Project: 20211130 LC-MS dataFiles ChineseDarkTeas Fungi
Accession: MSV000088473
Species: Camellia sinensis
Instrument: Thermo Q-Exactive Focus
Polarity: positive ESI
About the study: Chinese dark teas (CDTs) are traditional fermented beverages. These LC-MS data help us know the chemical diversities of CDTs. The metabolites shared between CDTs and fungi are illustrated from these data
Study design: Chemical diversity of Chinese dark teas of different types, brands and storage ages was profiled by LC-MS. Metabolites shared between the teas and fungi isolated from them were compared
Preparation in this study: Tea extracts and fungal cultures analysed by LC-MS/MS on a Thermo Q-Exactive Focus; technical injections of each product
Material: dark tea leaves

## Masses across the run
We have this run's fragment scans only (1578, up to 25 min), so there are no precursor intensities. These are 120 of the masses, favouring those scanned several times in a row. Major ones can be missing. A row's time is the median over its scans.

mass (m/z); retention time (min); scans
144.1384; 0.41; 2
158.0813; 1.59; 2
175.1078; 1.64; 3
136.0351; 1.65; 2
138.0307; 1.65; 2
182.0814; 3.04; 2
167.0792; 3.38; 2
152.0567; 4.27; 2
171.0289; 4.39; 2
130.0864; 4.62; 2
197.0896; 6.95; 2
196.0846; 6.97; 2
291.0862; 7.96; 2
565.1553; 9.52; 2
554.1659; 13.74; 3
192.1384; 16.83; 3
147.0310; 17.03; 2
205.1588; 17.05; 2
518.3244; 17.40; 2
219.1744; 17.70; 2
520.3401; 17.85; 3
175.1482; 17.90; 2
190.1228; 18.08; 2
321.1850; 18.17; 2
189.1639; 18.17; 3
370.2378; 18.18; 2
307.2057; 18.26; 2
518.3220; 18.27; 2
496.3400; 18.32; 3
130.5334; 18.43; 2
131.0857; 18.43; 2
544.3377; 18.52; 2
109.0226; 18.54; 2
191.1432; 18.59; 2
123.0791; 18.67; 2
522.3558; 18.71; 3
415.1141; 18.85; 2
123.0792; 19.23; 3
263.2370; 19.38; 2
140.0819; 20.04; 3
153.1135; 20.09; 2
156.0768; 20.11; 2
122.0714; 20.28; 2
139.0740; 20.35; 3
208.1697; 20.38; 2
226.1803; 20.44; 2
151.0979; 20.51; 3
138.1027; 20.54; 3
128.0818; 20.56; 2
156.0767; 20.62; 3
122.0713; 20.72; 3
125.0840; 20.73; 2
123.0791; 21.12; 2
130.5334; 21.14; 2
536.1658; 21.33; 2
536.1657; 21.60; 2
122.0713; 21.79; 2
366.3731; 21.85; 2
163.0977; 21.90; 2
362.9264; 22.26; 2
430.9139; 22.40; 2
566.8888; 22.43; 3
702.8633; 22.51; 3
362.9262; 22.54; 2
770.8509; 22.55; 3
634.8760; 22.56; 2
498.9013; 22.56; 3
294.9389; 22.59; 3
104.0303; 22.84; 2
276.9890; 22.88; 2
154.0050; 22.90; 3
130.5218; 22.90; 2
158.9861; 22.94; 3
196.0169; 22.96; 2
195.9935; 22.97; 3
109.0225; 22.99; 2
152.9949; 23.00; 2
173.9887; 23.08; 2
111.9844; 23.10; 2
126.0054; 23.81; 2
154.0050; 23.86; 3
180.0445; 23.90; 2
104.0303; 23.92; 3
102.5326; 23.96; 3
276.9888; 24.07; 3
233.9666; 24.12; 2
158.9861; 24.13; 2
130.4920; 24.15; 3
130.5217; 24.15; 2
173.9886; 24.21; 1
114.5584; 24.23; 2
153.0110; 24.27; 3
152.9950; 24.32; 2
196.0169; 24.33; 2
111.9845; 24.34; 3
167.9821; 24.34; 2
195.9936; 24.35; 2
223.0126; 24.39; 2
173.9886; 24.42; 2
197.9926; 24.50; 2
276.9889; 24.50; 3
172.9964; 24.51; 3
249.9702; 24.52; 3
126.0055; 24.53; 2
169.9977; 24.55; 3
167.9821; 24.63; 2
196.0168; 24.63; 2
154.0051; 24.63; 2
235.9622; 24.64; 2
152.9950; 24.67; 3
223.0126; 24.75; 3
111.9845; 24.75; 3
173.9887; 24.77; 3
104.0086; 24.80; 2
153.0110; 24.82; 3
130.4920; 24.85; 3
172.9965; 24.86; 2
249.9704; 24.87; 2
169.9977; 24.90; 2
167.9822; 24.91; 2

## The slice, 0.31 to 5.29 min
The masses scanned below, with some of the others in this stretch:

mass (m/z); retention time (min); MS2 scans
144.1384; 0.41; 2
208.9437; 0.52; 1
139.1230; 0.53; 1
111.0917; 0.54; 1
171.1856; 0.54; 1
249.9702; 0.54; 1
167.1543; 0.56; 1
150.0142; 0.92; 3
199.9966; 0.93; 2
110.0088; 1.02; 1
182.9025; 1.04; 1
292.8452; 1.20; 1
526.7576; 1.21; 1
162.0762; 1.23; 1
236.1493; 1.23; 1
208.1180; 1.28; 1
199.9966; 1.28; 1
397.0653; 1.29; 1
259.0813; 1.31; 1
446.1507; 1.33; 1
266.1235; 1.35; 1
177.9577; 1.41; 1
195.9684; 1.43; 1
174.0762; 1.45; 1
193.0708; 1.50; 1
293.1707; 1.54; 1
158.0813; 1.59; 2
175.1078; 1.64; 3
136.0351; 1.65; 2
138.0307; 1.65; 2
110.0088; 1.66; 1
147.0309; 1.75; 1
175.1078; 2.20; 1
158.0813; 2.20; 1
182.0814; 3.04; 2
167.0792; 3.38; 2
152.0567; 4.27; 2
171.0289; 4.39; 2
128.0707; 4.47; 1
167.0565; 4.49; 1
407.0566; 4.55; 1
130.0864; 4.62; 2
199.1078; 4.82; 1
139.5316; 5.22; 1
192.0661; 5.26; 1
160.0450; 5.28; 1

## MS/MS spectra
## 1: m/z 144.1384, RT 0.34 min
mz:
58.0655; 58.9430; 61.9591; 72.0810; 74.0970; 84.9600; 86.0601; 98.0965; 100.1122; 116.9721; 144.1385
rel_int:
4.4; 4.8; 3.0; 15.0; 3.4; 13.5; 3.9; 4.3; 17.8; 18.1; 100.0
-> The ion is C8H18NO+.
Peaks:
- 144.1385 = C8H18NO+ (precursor)
- 100.1122 = C6H14N+ (C2H4O lost)
- 98.0965 = C6H12N+ (C2H6O lost)
- 86.0601 = C4H8NO+ (C4H10 lost)
- 74.0970 = C4H12N+ (C4H6O lost)
- 72.0810 = C4H10N+ (C4H8O lost)
- 58.0655 = C3H8N+ (C5H10O lost)

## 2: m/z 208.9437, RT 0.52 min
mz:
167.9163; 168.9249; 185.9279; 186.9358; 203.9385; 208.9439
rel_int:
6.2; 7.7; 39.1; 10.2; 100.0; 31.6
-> Reads as inorganic or metal-containing ion.

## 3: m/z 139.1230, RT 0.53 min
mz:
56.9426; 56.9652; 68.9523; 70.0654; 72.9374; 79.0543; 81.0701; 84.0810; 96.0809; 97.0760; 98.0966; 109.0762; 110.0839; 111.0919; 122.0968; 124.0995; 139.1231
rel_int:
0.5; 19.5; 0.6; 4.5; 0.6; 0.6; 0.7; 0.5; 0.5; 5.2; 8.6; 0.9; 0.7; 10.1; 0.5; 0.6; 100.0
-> The ion is C8H15N2+.
Peaks:
- 139.1231 = C8H15N2+ (precursor)
- 111.0919 = C6H11N2+ (C2H4 lost)
- 109.0762 = C6H9N2+ (C2H6 lost)
- 98.0966 = C6H12N+ (C2H3N lost)
- 97.0760 = C5H9N2+ (C3H6 lost)
- 70.0654 = C4H8N+ (C4H7N lost)

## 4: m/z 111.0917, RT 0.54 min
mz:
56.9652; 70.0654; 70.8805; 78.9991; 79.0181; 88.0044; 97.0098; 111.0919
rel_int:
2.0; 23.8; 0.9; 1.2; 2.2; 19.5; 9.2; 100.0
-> Tentative composition C6H11N2+. A better scan would help confirm this.

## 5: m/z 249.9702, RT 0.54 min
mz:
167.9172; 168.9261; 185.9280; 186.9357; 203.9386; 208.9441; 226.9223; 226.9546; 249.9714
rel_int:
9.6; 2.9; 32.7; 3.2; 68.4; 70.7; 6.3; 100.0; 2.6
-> Reads as inorganic or metal-containing ion.

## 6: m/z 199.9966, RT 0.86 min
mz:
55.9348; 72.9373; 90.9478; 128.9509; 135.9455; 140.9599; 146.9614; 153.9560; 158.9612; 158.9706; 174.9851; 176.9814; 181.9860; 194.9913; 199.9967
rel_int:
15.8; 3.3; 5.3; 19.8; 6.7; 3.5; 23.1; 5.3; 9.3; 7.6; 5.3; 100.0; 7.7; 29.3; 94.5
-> Reads as inorganic or metal-containing ion.

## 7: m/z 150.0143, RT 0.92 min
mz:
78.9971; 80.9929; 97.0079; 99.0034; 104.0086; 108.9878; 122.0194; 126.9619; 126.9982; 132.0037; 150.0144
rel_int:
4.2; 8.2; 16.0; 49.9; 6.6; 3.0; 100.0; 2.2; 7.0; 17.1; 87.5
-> Losses from the precursor: H2O to 132.0037, CO to 122.0194. No formula scored well. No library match.

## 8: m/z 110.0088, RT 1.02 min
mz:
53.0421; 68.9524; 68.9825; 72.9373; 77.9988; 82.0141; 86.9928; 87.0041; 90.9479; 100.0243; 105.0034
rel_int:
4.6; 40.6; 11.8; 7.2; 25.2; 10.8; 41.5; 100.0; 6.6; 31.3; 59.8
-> Reads as magnesium adduct ion (MgC3H4NO2+).

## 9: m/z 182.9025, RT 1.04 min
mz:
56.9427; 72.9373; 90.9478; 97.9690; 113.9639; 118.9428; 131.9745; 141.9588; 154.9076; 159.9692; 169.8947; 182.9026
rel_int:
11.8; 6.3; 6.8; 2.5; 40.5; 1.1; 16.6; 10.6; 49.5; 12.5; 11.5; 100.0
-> Reads as inorganic or metal-containing ion.

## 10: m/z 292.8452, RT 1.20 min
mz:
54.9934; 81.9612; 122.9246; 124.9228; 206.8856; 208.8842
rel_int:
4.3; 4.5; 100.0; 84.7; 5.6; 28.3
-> Reads as inorganic or metal-containing ion.

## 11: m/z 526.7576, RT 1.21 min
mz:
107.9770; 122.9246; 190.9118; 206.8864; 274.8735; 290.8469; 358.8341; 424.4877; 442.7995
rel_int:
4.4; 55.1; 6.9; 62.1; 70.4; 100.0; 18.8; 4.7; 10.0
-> Reads as inorganic or metal-containing ion.

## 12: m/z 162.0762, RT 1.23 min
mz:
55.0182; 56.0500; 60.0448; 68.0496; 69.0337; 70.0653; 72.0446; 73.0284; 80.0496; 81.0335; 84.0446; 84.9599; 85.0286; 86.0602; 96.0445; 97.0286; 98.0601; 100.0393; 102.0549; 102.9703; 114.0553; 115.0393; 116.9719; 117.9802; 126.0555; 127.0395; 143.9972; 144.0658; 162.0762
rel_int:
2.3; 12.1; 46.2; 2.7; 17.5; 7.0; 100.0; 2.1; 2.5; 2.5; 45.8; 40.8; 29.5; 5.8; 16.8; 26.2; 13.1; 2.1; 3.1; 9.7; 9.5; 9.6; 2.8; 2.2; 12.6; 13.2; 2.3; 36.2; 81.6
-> Tentatively 2-amino-3,4,5,6-tetrahydroxyhexanal, NC(C=O)C(O)C(O)C(O)CO or a related isomer (C6H13NO5, [M+H-H2O]+).
Peaks:
- 162.0762 = C6H12NO4+ (precursor)
- 144.0658 = C6H10NO3+ (H2O lost)
- 127.0395 = C6H7O3+ (H2O + NH3 lost)
- 126.0555 = C6H8NO2+ (2 H2O lost)
- 115.0393 = C5H7O3+ (CH5NO lost)
- 114.0553 = C5H8NO2+ (CH4O2 lost)
- 98.0601 = C5H8NO+ (CH2O2 + H2O lost)
- 97.0286 = C5H5O2+
- 96.0445 = C5H6NO+
- 86.0602 = C4H8NO+ (C2H4O3 lost)
- 85.0286 = C4H5O2+ (C2H7NO2 lost)
- 84.0446 = C4H6NO+ (C2H6O3 lost)
- 72.0446 = C3H6NO+ (C3H6O3 lost)
- 70.0653 = C4H8N+ (C2H4O4 lost)
- 69.0337 = C4H5O+ (C2H7NO3 lost)
- 60.0448 = C2H6NO+ (C4H6O3 lost)
- 56.0500 = C3H6N+ (C3H6O4 lost)

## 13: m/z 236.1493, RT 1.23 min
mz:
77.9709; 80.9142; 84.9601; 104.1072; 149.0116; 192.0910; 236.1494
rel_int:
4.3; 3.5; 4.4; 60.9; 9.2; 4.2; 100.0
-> Tentative composition C10H22NO5+.
Peaks:
- 236.1494 = C10H22NO5+ (precursor)
- 104.1072 = C5H14NO+ (C5H8O4 lost)

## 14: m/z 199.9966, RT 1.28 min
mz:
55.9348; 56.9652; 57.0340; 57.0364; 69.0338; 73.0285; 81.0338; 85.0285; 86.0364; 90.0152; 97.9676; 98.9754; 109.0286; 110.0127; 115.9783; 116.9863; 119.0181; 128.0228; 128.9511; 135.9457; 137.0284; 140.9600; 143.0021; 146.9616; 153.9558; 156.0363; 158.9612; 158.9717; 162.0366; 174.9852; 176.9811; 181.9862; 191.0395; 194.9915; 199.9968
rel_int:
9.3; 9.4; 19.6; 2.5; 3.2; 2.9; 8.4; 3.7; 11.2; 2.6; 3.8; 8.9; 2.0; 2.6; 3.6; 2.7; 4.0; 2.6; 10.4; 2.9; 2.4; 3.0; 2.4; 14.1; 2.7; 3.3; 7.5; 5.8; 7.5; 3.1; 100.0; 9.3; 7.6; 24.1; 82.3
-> Reads as iron adduct ion (FeC2H9N4O2Na+).

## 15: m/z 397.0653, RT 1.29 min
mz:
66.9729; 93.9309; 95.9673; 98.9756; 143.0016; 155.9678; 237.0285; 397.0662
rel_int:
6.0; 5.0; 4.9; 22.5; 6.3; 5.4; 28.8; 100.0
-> Reads as calcium adduct ion (CaC12H21O12+). A better scan would help confirm this.

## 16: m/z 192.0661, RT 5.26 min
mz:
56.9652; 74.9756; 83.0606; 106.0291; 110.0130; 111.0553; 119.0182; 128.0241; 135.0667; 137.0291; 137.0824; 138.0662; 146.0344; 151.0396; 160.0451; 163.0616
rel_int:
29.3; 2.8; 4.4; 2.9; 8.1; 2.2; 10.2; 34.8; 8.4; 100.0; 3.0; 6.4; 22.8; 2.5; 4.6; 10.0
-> Fragments with one fitting formula: 138.0662 C6H8N3O+, 135.0667 C6H7N4+. No formula scored well. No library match.

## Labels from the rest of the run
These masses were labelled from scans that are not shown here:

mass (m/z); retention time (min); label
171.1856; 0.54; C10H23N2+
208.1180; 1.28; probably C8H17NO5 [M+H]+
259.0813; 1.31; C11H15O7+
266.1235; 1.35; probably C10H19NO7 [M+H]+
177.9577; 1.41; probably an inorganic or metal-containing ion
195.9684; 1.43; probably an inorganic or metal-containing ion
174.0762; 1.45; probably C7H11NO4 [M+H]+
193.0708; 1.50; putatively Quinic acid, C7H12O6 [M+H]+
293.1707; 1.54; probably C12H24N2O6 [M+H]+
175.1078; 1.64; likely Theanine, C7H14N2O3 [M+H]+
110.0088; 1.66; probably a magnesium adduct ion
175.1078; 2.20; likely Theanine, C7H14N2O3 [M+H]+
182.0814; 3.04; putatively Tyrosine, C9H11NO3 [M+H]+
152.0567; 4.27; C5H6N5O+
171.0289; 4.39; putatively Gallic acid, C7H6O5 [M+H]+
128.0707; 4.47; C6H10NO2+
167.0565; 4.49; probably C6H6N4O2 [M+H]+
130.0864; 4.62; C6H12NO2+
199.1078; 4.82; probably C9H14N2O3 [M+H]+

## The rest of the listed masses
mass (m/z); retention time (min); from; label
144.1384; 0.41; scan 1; C8H18NO+
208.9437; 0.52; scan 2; probably an inorganic or metal-containing ion
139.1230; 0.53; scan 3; C8H15N2+
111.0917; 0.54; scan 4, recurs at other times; tentatively C6H11N2+ (perhaps background, or a peak's tail)
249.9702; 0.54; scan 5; probably an inorganic or metal-containing ion
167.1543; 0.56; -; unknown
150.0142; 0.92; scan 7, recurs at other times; unknown (perhaps background, or a peak's tail)
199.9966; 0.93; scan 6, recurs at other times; probably an inorganic or metal-containing ion (perhaps background, or a peak's tail)
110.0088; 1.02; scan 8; probably a magnesium adduct ion
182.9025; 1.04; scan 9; probably an inorganic or metal-containing ion
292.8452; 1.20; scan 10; probably an inorganic or metal-containing ion
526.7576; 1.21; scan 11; probably an inorganic or metal-containing ion
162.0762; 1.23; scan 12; tentatively 2-amino-3,4,5,6-tetrahydroxyhexanal or an isomer, C6H13NO5 [M+H-H2O]+
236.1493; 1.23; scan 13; tentatively C10H22NO5+
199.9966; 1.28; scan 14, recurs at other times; probably an iron adduct ion (perhaps background, or a peak's tail)
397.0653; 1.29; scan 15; probably a calcium adduct ion
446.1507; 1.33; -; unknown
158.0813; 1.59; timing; probably [M+H-NH3]+ of the molecule that gives 175.1078 (likely Theanine)
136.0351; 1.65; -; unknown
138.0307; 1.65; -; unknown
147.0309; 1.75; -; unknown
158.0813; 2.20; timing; probably [M+H-NH3]+ of the molecule that gives 175.1078 (likely Theanine)
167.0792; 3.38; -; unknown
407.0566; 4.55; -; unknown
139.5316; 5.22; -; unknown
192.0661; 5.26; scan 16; unknown
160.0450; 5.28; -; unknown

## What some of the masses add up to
- At 1.64 min, 2 masses probably come from one molecule, likely Theanine (C7H14N2O3): 175.1078 [M+H]+ and 158.0813 [M+H-NH3]+.
- At 2.20 min, 2 masses probably come from one molecule, likely Theanine (C7H14N2O3): 175.1078 [M+H]+ and 158.0813 [M+H-NH3]+.